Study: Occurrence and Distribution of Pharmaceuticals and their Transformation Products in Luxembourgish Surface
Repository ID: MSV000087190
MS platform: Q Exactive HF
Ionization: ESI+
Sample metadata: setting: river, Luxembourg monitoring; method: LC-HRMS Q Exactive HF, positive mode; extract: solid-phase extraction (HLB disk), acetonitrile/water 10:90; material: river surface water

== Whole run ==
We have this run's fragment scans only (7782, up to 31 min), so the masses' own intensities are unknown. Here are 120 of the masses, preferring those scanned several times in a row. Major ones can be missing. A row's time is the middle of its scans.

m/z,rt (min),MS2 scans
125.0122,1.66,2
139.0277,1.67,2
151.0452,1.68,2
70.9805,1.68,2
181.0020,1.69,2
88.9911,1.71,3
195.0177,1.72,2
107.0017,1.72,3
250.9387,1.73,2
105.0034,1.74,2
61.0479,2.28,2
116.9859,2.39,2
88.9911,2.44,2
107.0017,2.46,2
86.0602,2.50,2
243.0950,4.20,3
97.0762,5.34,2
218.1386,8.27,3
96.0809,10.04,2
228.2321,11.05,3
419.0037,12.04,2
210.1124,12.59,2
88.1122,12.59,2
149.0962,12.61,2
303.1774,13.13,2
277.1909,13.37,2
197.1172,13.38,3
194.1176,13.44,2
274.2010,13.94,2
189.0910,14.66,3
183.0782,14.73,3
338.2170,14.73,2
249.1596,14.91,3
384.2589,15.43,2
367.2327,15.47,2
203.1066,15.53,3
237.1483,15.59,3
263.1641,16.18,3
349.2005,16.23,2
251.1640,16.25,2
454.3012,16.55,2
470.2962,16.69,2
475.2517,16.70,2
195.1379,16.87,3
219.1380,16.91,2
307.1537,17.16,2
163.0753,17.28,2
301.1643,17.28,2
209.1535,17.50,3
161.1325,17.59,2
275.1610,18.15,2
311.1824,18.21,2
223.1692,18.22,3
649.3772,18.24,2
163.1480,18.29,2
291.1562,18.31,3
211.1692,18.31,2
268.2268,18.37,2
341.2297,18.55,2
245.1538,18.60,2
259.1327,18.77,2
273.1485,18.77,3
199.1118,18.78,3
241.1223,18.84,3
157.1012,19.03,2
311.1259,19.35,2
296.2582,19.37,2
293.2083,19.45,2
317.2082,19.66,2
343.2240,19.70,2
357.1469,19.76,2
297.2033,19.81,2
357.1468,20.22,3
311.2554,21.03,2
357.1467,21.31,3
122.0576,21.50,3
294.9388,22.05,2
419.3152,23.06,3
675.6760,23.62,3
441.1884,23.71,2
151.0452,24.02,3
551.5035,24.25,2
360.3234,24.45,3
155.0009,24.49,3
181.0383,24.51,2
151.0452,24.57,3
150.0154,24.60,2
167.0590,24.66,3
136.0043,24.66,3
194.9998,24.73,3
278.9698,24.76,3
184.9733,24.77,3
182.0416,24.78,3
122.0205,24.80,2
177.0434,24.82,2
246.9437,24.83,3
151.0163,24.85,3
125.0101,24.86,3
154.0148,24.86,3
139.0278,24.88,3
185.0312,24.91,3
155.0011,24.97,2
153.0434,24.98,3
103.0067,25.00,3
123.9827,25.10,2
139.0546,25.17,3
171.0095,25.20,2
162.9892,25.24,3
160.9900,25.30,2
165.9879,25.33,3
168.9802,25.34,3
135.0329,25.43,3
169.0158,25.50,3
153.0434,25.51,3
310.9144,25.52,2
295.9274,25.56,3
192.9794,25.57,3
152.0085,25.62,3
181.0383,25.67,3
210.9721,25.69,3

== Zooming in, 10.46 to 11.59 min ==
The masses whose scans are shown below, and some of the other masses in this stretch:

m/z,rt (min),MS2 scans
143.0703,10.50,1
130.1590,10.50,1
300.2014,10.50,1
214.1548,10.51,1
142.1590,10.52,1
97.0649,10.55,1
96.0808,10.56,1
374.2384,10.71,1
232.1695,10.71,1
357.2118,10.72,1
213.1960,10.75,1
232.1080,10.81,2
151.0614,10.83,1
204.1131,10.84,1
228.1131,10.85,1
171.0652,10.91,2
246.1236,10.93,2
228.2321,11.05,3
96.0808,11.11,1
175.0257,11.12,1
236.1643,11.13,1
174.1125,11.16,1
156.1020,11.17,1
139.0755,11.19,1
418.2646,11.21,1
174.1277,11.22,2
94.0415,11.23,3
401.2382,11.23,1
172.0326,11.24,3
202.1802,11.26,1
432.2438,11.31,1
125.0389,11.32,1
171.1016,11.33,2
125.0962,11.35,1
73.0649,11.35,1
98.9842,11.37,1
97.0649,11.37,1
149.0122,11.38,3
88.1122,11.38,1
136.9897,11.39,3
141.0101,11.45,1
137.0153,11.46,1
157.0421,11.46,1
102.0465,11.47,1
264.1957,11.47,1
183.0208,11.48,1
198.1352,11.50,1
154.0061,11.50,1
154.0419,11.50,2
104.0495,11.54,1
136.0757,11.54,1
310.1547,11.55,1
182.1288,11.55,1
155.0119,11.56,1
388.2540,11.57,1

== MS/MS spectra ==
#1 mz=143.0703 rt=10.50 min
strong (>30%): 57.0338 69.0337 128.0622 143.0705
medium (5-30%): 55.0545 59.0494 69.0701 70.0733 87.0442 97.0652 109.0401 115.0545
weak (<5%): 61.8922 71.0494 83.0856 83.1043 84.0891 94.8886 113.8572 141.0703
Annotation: Composition C7H11O3+; not identified further.
Annotated peaks: 143.0705 C7H11O3+ (precursor) | 97.0652 C6H9O+ loss of CH2O2 | 87.0442 C4H7O2+ loss of C3H4O | 71.0494 C4H7O+ loss of C3H4O2 | 69.0701 C5H9+ loss of C2H2O3 | 69.0337 C4H5O+ loss of C3H6O2 | 59.0494 C3H7O+ loss of C4H4O2 | 57.0338 C3H5O+ loss of C4H6O2 | 55.0545 C4H7+ loss of C3H4O3
Structure candidates for C7H10O3 [M+H]+, most likely first: Glycidyl methacrylate, C=C(C)C(=O)OCC1CO1 0.16 | 4-hydroxybut-2-ynyl propanoate, CCC(=O)OCC#CCO 0.03 | not listed 0.81

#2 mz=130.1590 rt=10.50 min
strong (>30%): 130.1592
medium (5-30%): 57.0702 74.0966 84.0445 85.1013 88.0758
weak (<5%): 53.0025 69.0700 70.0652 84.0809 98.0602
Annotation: Composition C8H20N+; not identified further. Likely class: Organonitrogen compounds.
Annotated peaks: 130.1592 C8H20N+ (precursor) | 85.1013 C6H13+ loss of C2H7N | 74.0966 C4H12N+ loss of C4H8 | 69.0700 C5H9+ | 57.0702 C4H9+ loss of C4H11N

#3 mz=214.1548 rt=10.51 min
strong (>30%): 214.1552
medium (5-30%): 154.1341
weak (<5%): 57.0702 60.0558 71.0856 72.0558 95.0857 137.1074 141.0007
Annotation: Ion C10H20N3O2+, likely [M+H]+ of C10H19N3O2; structure open.
Annotated peaks: 214.1552 C10H20N3O2+ (precursor) | 154.1341 C8H16N3+ loss of C2H4O2 | 137.1074 C8H13N2+ loss of C2H7NO2 | 95.0857 C7H11+ loss of C3H9N3O2 | 71.0856 C5H11+ loss of C5H9N3O2 | 57.0702 C4H9+ loss of C6H11N3O2

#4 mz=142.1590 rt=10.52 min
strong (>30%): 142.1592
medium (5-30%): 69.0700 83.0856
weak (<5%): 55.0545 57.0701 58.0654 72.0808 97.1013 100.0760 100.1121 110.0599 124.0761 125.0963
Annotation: Composition C9H20N+; not identified further.
Annotated peaks: 142.1592 C9H20N+ (precursor) | 100.1121 C6H14N+ loss of C3H6 | 97.1013 C7H13+ loss of C2H7N | 83.0856 C6H11+ loss of C3H9N | 72.0808 C4H10N+ loss of C5H10 | 69.0700 C5H9+ loss of C4H11N | 58.0654 C3H8N+ loss of C6H12 | 57.0701 C4H9+ loss of C5H11N | 55.0545 C4H7+ loss of C5H13N

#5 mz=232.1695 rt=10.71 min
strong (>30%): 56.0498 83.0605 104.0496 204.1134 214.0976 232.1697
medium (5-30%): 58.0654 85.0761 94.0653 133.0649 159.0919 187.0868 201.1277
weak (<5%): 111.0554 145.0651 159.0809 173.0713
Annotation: Tentative composition C15H22NO+. This ion alone may not settle the call. Much of the strong signal is not assigned to this ion.

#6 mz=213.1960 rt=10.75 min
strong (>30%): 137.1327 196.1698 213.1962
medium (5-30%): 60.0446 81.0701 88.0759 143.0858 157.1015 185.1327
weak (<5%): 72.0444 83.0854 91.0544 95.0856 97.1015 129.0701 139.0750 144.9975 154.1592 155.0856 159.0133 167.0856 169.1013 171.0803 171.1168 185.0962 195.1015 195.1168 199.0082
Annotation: Composition C12H25N2O+; not identified further.
Annotated peaks: 213.1962 C12H25N2O+ (precursor) | 196.1698 C12H22NO+ loss of NH3 | 154.1592 C10H20N+ loss of C2H5NO | 137.1327 C10H17+ loss of C2H8N2O | 97.1015 C7H13+ loss of C5H12N2O | 95.0856 C7H11+ loss of C5H14N2O | 91.0544 C7H7+ | 88.0759 C4H10NO+ loss of C8H15N | 83.0854 C6H11+ loss of C6H14N2O | 81.0701 C6H9+ loss of C6H16N2O | 72.0444 C3H6NO+ loss of C9H19N | 60.0446 C2H6NO+ loss of C10H19N

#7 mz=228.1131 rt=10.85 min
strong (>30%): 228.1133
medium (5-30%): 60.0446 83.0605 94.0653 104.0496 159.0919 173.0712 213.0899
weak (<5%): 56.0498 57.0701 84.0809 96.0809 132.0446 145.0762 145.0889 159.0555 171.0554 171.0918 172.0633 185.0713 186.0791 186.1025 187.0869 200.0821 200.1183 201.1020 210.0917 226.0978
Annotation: Composition C13H14N3O+; not identified further.
Annotated peaks: 228.1133 C13H14N3O+ (precursor) | 213.0899 C12H11N3O+• | 201.1020 C12H13N2O+ loss of HCN | 200.1183 C12H14N3+ loss of CO | 200.0821 C11H10N3O+ loss of C2H4 | 187.0869 C11H11N2O+ loss of C2H3N | 186.1025 C11H12N3+ loss of C2H2O | 186.0791 C11H10N2O+• | 185.0713 C11H9N2O+ loss of C2H5N | 173.0712 C10H9N2O+ loss of C3H5N | 172.0633 C10H8N2O+• | 171.0918 C11H11N2+ loss of C2H3NO | 171.0554 C10H7N2O+ loss of C3H7N | 159.0919 C10H11N2+ loss of C3H3NO | 159.0555 C9H7N2O+ loss of C4H7N | 145.0762 C9H9N2+ loss of C4H5NO | 132.0446 C8H6NO+ loss of C5H8N2 | 104.0496 C7H6N+ loss of C6H8N2O | 96.0809 C6H10N+ loss of C7H4N2O | 94.0653 C6H8N+ loss of C7H6N2O | 84.0809 C5H10N+ loss of C8H4N2O | 83.0605 C4H7N2+ loss of C9H7NO | 60.0446 C2H6NO+ loss of C11H8N2 | 57.0701 C4H9+ loss of C9H5N3O | 56.0498 C3H6N+ loss of C10H8N2O

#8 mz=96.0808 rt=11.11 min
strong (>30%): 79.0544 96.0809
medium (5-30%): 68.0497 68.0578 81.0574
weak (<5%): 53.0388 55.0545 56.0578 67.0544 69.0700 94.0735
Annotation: Composition C6H10N+; not identified further.
Annotated peaks: 79.0544 C6H7+ loss of NH3 | 69.0700 C5H9+ loss of HCN | 68.0497 C4H6N+ loss of C2H4 | 67.0544 C5H7+ loss of CH3N | 55.0545 C4H7+ loss of C2H3N | 53.0388 C4H5+ loss of C2H5N

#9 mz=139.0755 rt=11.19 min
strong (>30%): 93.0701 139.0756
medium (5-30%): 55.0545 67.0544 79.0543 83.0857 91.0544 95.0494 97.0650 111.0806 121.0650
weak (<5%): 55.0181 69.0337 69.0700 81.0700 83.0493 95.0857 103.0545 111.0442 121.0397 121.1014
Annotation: Composition C8H11O2+; not identified further.
Annotated peaks: 139.0756 C8H11O2+ (precursor) | 121.0650 C8H9O+ loss of H2O | 111.0806 C7H11O+ loss of CO | 111.0442 C6H7O2+ loss of C2H4 | 103.0545 C8H7+ loss of 2 H2O | 97.0650 C6H9O+ loss of C2H2O | 95.0857 C7H11+ loss of CO2 | 95.0494 C6H7O+ loss of C2H4O | 93.0701 C7H9+ loss of CH2O2 | 91.0544 C7H7+ loss of CH4O2 | 83.0857 C6H11+ loss of C2O2 | 83.0493 C5H7O+ loss of C3H4O | 81.0700 C6H9+ loss of C2H2O2 | 79.0543 C6H7+ loss of C2H4O2 | 69.0700 C5H9+ loss of C3H2O2 | 69.0337 C4H5O+ loss of C4H6O | 67.0544 C5H7+ loss of C3H4O2 | 55.0545 C4H7+ loss of C4H4O2 | 55.0181 C3H3O+ loss of C5H8O

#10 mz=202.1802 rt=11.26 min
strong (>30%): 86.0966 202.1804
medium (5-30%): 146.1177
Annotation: Ion C11H24NO2+, likely [M+H]+ of C11H23NO2; structure open.
Annotated peaks: 202.1804 C11H24NO2+ (precursor) | 146.1177 C7H16NO2+ loss of C4H8 | 86.0966 C5H12N+ loss of C6H12O2

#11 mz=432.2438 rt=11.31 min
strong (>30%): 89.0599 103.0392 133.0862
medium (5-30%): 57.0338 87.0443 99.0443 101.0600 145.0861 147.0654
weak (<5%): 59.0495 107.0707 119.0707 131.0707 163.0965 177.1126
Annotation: Ion C17H38NO11+, likely [M+NH4]+ of C17H34O11; structure open.
Annotated peaks: 163.0965 C7H15O4+ | 147.0654 C6H11O4+ | 145.0861 C7H13O3+ | 133.0862 C6H13O3+ | 103.0392 C4H7O3+ | 101.0600 C5H9O2+ | 99.0443 C5H7O2+ | 89.0599 C4H9O2+ | 87.0443 C4H7O2+ | 57.0338 C3H5O+

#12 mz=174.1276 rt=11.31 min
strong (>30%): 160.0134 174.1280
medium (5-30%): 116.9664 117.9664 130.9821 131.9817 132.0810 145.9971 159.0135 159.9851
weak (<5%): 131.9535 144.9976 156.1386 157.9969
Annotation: Tentative composition C12H16N+. This ion alone may not settle the call. Much of the strong signal is not assigned to this ion.

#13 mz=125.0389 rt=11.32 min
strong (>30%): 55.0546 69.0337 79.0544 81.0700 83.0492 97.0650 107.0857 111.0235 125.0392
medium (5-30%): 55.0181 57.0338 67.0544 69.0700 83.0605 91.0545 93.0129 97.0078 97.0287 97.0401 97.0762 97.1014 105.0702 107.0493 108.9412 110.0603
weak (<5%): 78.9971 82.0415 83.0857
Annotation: Losses from the precursor: C2H4 to 97.0078, CH4O to 93.0129.

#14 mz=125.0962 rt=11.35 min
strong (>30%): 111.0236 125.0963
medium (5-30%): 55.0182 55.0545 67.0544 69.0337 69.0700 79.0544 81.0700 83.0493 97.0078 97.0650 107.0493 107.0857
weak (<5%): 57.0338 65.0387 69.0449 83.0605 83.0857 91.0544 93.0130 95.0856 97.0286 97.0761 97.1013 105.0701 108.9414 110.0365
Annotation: Composition C8H13O+; not identified further.
Annotated peaks: 125.0963 C8H13O+ (precursor) | 107.0857 C8H11+ loss of H2O | 97.1013 C7H13+ loss of CO | 97.0650 C6H9O+ loss of C2H4 | 95.0856 C7H11+ loss of CH2O | 91.0544 C7H7+ | 83.0857 C6H11+ loss of C2H2O | 83.0493 C5H7O+ loss of C3H6 | 81.0700 C6H9+ loss of C2H4O | 79.0544 C6H7+ loss of C2H6O | 69.0700 C5H9+ loss of C3H4O | 69.0337 C4H5O+ loss of C4H8 | 67.0544 C5H7+ loss of C3H6O | 65.0387 C5H5+ loss of C3H8O | 57.0338 C3H5O+ loss of C5H8 | 55.0545 C4H7+ loss of C4H6O | 55.0182 C3H3O+ loss of C5H10

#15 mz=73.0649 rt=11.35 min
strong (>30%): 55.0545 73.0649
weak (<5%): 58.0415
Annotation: Ion C4H9O+, likely [M+H]+ of C4H8O; structure open. Likely class: Organooxygen compounds.
Annotated peaks: 73.0649 C4H9O+ (precursor) | 55.0545 C4H7+ loss of H2O
Structure candidates for C4H8O [M+H]+, most likely first: Butanone, CCC(C)=O 0.47 | 2-methylpropanal, CC(C)C=O 0.11 | not listed 0.42

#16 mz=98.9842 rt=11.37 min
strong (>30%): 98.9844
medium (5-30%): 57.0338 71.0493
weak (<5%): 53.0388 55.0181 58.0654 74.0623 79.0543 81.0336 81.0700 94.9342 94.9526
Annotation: No confident match or formula.

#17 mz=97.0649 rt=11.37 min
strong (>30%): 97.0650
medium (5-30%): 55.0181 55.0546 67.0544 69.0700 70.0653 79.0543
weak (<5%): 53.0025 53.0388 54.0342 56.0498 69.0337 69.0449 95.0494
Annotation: Losses from the precursor: H2O to 79.0543, CO to 69.0700, C2H2O to 55.0546, C3H6 to 55.0181. Low-mass fragments fit 95.0494 C6H7O+, 79.0543 C6H7+, 69.0700 C5H9+, 69.0449 C3H5N2+, 69.0337 C4H5O+, 67.0544 C5H7+, 55.0546 C4H7+, 55.0181 C3H3O+.

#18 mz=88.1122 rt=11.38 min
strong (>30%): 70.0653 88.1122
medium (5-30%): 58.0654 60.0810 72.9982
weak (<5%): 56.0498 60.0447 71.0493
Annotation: Ion C5H14N+, likely [M+H]+ of C5H13N; structure open.

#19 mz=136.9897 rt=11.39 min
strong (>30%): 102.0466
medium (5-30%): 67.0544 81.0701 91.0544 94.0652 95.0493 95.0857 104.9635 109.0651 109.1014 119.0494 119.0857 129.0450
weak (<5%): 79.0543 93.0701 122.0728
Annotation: Unassigned.

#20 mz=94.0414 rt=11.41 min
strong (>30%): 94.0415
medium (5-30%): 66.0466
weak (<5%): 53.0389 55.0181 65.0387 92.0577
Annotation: Losses from the precursor: CO to 66.0466. Low-mass fragments fit 65.0387 C5H5+, 53.0389 C4H5+.

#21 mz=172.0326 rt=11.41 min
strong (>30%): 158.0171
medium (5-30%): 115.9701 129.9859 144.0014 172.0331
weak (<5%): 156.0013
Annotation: Likely metal adduct ion.

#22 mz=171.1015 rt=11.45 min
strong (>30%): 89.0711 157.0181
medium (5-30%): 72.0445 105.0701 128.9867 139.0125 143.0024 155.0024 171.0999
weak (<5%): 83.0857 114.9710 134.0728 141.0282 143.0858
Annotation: Composition C9H15O3+; not identified further. This scan alone may not settle the call. Much of the strong signal is not assigned to this ion.

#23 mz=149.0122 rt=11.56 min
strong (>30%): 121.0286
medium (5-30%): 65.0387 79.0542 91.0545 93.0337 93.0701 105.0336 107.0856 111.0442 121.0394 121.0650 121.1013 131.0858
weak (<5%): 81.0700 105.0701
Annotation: Not annotated.

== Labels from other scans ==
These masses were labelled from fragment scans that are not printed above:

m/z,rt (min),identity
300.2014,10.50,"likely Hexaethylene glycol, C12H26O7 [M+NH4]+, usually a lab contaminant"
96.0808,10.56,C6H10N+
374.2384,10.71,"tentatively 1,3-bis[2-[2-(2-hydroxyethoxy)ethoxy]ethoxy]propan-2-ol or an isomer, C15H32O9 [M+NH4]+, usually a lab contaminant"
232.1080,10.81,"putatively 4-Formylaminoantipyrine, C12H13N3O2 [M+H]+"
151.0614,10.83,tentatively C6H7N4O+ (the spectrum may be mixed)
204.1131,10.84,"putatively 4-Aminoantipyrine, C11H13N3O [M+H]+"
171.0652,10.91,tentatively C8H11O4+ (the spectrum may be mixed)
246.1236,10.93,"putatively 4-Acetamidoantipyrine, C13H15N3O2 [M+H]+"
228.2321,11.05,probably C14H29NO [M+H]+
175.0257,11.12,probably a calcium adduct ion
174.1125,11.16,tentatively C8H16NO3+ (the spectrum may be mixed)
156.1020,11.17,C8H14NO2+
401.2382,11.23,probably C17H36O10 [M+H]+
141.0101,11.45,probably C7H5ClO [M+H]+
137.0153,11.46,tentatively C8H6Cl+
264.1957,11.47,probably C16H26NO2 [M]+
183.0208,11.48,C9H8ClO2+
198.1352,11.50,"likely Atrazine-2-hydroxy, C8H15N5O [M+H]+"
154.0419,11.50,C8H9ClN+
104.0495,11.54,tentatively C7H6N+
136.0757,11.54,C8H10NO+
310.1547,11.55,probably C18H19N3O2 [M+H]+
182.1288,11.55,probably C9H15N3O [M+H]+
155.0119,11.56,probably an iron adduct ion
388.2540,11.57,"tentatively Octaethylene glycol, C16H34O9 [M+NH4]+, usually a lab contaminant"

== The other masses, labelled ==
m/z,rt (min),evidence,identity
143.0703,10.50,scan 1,C7H11O3+
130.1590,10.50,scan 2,C8H20N+
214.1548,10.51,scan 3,probably C10H19N3O2 [M+H]+
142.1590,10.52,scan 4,C9H20N+
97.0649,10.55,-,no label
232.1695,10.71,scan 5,tentatively C15H22NO+ (the spectrum may be mixed)
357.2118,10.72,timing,"probably [M+H]+ of the molecule that gives 374.2384 (C15H32O9), usually a lab contaminant"
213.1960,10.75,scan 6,C12H25N2O+
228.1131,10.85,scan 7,C13H14N3O+
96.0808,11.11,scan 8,C6H10N+
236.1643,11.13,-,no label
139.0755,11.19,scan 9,C8H11O2+
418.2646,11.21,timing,probably [M+NH4]+ of the molecule that gives 401.2382 (C17H36O10)
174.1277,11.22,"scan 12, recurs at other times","tentatively C12H16N+ (the spectrum may be mixed) (perhaps background, or a peak's tail)"
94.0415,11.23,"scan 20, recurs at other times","no label (perhaps background, or a peak's tail)"
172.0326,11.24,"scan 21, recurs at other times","probably a metal adduct ion (perhaps background, or a peak's tail)"
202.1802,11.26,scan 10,probably C11H23NO2 [M+H]+
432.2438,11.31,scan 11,probably C17H34O11 [M+NH4]+
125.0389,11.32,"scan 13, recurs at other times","no label (perhaps background, or a peak's tail)"
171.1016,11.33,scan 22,probably C9H15O3+ (the spectrum may be mixed)
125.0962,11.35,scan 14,C8H13O+
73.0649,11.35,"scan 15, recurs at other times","probably C4H8O [M+H]+ (perhaps background, or a peak's tail)"
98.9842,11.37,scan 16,no label
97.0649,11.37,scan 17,no label
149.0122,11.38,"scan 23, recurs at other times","no label (perhaps background, or a peak's tail)"
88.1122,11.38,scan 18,probably C5H13N [M+H]+
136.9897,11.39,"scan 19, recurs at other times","no label (perhaps background, or a peak's tail)"
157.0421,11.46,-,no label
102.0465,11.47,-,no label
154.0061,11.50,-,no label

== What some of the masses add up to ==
- At 10.71 min, 2 masses probably come from one molecule, tentatively 1,3-bis[2-[2-(2-hydroxyethoxy)ethoxy]ethoxy]propan-2-ol or an isomer (C15H32O9), usually a lab contaminant: 374.2384 [M+NH4]+ and 357.2118 [M+H]+.
- At 11.23 min, 2 masses probably come from one molecule, C17H36O10: 401.2382 [M+H]+ and 418.2646 [M+NH4]+.